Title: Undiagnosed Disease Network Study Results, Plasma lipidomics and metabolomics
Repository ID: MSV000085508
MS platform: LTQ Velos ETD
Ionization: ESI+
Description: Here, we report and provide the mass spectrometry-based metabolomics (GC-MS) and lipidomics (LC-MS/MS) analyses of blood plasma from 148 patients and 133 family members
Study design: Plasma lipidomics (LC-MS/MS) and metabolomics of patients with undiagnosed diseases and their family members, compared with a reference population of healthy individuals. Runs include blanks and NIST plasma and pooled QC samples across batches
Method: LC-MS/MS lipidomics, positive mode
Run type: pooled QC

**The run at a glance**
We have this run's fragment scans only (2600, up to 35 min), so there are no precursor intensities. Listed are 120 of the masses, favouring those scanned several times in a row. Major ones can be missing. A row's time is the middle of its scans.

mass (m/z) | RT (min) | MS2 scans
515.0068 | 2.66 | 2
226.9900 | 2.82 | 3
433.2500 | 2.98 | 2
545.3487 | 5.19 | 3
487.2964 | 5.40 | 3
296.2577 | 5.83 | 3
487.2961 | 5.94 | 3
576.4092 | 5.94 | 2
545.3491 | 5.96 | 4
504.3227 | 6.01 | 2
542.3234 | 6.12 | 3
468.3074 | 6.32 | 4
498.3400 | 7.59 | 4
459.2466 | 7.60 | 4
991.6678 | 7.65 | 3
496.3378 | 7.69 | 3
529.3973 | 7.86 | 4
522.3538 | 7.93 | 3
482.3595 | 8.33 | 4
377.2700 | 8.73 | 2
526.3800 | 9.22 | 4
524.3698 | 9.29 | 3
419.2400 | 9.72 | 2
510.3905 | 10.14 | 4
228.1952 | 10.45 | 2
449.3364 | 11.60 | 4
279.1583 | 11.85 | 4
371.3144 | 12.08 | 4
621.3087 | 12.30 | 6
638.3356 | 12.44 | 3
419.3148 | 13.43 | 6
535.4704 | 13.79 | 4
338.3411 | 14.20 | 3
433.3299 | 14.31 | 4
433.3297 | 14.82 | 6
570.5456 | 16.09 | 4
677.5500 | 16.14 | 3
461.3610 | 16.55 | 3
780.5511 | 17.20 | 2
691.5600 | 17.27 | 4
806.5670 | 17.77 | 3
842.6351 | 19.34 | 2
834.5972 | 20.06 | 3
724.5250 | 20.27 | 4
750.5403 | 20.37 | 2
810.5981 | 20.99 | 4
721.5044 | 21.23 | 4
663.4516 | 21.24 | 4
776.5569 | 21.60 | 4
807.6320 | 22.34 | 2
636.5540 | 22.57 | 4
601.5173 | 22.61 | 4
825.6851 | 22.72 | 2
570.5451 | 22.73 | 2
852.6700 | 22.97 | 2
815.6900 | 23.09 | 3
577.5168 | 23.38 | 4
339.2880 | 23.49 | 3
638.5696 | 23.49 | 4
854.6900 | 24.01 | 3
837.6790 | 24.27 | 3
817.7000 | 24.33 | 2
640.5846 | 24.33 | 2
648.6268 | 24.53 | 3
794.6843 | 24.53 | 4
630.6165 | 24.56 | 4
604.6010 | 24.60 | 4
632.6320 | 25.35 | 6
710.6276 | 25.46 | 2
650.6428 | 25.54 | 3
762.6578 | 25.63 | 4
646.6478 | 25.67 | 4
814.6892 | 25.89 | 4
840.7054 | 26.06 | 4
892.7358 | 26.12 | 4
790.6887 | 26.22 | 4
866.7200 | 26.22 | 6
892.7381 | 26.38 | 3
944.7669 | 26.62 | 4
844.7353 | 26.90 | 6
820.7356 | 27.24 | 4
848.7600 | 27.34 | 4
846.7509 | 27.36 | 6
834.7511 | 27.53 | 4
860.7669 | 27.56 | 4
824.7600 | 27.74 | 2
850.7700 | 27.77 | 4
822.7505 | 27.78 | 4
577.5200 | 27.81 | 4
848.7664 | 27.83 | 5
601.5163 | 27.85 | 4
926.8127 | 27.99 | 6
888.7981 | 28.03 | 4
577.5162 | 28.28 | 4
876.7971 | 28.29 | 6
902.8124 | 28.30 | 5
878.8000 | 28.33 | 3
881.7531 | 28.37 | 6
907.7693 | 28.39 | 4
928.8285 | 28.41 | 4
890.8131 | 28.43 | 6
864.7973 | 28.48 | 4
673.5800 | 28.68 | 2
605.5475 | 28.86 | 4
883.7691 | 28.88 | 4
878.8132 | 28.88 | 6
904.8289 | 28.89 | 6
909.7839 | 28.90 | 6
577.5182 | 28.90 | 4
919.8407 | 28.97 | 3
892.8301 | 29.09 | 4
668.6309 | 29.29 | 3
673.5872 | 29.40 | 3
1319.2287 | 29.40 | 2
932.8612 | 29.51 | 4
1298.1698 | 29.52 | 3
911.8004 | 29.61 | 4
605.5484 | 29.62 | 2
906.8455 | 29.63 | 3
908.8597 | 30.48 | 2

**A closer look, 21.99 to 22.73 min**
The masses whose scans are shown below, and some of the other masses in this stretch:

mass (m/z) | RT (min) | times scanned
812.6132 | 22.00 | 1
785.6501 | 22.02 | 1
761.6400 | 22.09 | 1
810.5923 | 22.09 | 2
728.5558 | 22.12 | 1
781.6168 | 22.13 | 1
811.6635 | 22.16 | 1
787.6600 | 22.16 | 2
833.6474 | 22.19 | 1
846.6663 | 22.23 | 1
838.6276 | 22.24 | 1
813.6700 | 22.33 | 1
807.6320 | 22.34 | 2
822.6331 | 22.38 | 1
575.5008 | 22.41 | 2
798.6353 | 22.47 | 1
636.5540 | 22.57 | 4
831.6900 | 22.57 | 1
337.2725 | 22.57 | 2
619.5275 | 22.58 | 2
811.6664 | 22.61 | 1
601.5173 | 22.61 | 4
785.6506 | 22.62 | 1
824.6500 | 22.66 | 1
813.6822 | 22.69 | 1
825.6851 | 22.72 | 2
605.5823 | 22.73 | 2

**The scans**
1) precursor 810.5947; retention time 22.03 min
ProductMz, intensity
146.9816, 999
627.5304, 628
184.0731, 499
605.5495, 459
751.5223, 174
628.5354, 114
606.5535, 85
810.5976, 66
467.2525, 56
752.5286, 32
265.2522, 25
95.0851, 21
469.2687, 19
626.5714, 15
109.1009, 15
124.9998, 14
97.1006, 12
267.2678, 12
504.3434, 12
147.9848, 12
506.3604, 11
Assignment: Precursor loses C3H9N to 751.5223. Composition C44H86NNaO8P+; not identified further. A better scan would help confirm this.

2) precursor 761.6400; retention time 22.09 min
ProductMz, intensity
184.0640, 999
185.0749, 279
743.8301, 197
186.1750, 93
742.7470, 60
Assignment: Best ion formula, uncertain: C43H88N2O6P+. What was isolated is the M+2 isotope of that ion.

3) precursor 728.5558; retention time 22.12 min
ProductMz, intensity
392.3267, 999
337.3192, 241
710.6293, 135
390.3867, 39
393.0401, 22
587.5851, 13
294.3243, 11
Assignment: Best ion formula, uncertain: C41H79NO7P+. Likely class: Glycerophospholipids.

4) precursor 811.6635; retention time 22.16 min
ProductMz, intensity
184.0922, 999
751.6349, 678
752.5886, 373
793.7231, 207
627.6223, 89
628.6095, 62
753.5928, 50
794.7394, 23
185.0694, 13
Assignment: Precursor loses C3H9N to 752.5886. Composition C47H92N2O6P+; not identified further. A better scan would help confirm this. Much of the strong signal is not assigned to this ion.

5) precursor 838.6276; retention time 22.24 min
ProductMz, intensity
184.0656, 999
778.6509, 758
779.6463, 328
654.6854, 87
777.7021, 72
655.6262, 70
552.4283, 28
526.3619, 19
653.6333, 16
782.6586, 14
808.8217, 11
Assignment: Best ion formula, uncertain: C48H89NO8P+.

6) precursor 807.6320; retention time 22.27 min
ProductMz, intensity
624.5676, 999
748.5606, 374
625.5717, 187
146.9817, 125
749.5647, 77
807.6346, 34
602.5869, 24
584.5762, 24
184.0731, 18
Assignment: Precursor loses C3H9N to 748.5606. Tentatively the lipid SM 40:2;O2 (C45H89N2O6P, [M+Na]+).

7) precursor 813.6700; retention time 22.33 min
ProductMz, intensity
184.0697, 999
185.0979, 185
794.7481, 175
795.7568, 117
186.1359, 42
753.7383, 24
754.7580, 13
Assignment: Best ion formula, uncertain: C47H92N2O6P+. What was isolated is the M+2 isotope of that ion.

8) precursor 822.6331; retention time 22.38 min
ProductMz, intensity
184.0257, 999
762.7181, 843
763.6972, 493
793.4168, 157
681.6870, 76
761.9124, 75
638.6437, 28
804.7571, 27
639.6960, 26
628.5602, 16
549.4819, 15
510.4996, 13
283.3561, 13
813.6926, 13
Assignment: Best ion formula, uncertain: C48H89NO7P+. A better scan would help confirm this. Much of the strong signal is not assigned to this ion.

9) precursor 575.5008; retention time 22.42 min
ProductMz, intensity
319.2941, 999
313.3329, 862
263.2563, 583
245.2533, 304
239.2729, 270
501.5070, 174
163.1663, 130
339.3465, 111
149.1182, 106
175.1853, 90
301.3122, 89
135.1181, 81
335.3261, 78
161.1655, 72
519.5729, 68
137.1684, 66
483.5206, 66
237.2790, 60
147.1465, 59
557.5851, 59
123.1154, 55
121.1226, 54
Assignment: Best ion formula, uncertain: C37H67O4+. A better scan would help confirm this. Much of the strong signal is not assigned to this ion.

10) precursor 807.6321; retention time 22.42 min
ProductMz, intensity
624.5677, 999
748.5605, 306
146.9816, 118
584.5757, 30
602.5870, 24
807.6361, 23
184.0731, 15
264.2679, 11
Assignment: Precursor loses C3H9N to 748.5605. Tentatively the lipid SM 40:2;O2 (C45H89N2O6P, [M+Na]+).

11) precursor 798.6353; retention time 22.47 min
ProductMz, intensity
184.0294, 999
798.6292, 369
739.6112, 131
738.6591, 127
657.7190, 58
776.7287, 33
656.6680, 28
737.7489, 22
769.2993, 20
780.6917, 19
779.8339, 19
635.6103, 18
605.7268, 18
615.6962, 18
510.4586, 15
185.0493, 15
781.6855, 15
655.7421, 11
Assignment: Best ion formula, uncertain: C46H89NO7P+. A better scan would help confirm this.

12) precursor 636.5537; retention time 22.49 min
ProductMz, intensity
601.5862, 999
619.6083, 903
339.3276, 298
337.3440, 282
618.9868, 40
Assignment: Best ion formula, uncertain: C39H74NO5+. A better scan would help confirm this. Much of the strong signal is not assigned to this ion.

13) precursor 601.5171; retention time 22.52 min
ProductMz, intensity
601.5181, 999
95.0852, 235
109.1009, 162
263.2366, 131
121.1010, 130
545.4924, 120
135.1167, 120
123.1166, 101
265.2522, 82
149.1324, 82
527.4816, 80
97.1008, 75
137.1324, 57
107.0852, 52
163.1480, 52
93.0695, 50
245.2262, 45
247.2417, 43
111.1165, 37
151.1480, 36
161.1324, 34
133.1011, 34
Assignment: Best ion formula, uncertain: C39H69O4+.

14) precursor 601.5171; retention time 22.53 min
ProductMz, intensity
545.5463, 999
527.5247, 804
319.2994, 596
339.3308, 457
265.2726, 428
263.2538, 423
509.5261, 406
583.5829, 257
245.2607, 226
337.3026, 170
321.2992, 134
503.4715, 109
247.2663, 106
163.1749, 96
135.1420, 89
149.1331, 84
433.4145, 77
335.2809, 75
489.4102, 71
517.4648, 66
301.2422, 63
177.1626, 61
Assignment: Best ion formula, uncertain: C39H69O4+. A better scan would help confirm this.

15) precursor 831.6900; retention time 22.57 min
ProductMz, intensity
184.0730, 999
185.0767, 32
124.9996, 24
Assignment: Ion C47H96N2O7P+, likely [M+H]+ of C47H95N2O7P; structure open.

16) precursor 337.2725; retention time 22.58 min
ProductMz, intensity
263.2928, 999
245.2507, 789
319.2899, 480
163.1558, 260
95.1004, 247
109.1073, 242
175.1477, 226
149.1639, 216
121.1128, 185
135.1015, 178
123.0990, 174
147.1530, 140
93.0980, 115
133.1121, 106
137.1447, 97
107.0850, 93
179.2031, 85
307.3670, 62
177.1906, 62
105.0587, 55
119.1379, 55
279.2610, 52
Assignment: Best ion formula, uncertain: C21H37O3+. Much of the strong signal is not assigned to this ion.

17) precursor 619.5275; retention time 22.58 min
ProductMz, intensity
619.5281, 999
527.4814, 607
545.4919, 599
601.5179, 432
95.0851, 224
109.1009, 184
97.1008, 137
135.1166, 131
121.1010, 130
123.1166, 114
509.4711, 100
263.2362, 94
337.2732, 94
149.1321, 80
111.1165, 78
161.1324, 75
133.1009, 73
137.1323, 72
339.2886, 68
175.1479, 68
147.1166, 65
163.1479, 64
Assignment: Precursor loses H2O to 601.5179. Ion C39H71O5+, likely [M+H]+ of C39H70O5; structure open.

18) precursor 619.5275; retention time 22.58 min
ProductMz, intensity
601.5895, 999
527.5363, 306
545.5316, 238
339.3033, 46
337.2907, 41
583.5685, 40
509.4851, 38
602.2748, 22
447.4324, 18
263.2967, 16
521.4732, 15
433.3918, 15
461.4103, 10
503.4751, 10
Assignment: Best ion formula, uncertain: C39H71O5+. A better scan would help confirm this. Much of the strong signal is not assigned to this ion.

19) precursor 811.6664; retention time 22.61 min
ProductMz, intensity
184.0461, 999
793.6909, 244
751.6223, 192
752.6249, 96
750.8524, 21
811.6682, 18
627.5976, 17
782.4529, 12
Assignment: Composition C47H92N2O6P+; not identified further. A better scan would help confirm this.

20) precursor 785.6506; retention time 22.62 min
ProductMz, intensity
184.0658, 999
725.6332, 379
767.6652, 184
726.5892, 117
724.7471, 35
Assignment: Precursor loses C2H4O2 to 725.6332. Best ion formula, uncertain: C45H90N2O6P+. A better scan would help confirm this.

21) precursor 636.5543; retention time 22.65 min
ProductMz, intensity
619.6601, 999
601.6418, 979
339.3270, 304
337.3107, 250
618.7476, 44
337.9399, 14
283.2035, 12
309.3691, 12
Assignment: Comes out with scan 17, and together they fit one molecule, C39H70O5, as [M+H]+ there and [M+NH4]+ here. From this scan alone: Reads as inorganic or metal-containing ion.

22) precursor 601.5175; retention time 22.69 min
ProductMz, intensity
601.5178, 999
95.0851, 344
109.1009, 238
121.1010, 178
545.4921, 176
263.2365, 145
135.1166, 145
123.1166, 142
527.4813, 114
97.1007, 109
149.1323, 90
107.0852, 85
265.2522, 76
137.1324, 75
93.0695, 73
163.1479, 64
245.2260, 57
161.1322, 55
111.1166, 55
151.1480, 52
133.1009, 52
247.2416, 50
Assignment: Elutes with scan 17, and the two masses fit one molecule, C39H70O5, as [M+H]+ there and [M+H-H2O]+ here. So this ion is probably C39H69O4+.

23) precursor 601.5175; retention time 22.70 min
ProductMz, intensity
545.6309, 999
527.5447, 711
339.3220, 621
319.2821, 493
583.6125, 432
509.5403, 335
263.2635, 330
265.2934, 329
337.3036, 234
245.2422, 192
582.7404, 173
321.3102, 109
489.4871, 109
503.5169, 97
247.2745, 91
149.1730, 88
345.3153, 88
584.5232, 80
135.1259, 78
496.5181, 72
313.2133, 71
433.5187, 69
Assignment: Elutes with scan 17, and together they fit one molecule, C39H70O5, as [M+H]+ there and [M+H-H2O]+ here. That would make the ion C39H69O4+.

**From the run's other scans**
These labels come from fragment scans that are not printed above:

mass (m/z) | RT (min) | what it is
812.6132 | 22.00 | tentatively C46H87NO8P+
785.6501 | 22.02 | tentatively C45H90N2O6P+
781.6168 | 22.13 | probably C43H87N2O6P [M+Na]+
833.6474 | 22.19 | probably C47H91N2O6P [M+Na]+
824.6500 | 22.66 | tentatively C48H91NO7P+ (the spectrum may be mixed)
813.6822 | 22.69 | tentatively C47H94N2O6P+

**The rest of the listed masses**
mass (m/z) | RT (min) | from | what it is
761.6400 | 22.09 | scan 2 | perhaps an isotope peak of C43H88N2O6P+
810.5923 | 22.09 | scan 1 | probably C44H86NNaO8P+
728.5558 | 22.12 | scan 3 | tentatively C41H79NO7P+
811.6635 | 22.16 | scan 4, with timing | probably [M+H]+ of the molecule that gives 833.6474 (C47H91N2O6P)
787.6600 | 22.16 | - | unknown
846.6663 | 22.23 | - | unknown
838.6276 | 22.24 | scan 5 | tentatively C48H89NO8P+
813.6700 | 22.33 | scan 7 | perhaps an isotope peak of C47H92N2O6P+
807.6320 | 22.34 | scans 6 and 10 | tentatively SM 40:2;O2, C45H89N2O6P [M+Na]+
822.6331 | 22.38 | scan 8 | tentatively C48H89NO7P+ (the spectrum may be mixed)
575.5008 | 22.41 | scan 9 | tentatively C37H67O4+ (the spectrum may be mixed)
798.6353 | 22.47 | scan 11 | tentatively C46H89NO7P+
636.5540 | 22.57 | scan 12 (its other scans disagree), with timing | probably [M+NH4]+ of the molecule that gives 619.5275 (C39H70O5)
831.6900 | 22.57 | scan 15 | probably C47H95N2O7P [M+H]+
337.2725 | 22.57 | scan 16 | tentatively C21H37O3+ (the spectrum may be mixed)
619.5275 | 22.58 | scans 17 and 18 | probably C39H70O5 [M+H]+
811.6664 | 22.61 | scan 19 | probably C47H92N2O6P+
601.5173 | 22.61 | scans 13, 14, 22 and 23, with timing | probably [M+H-H2O]+ of the molecule that gives 619.5275 (C39H70O5)
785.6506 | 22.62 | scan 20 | tentatively C45H90N2O6P+
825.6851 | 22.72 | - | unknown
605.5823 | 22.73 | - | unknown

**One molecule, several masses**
- At 22.19 min, 2 masses probably come from one molecule, C47H91N2O6P: 833.6474 [M+Na]+ and 811.6635 [M+H]+.
- At 22.58 min, 3 masses probably come from one molecule, C39H70O5: 619.5275 [M+H]+, 636.5540 [M+NH4]+ and 601.5173 [M+H-H2O]+.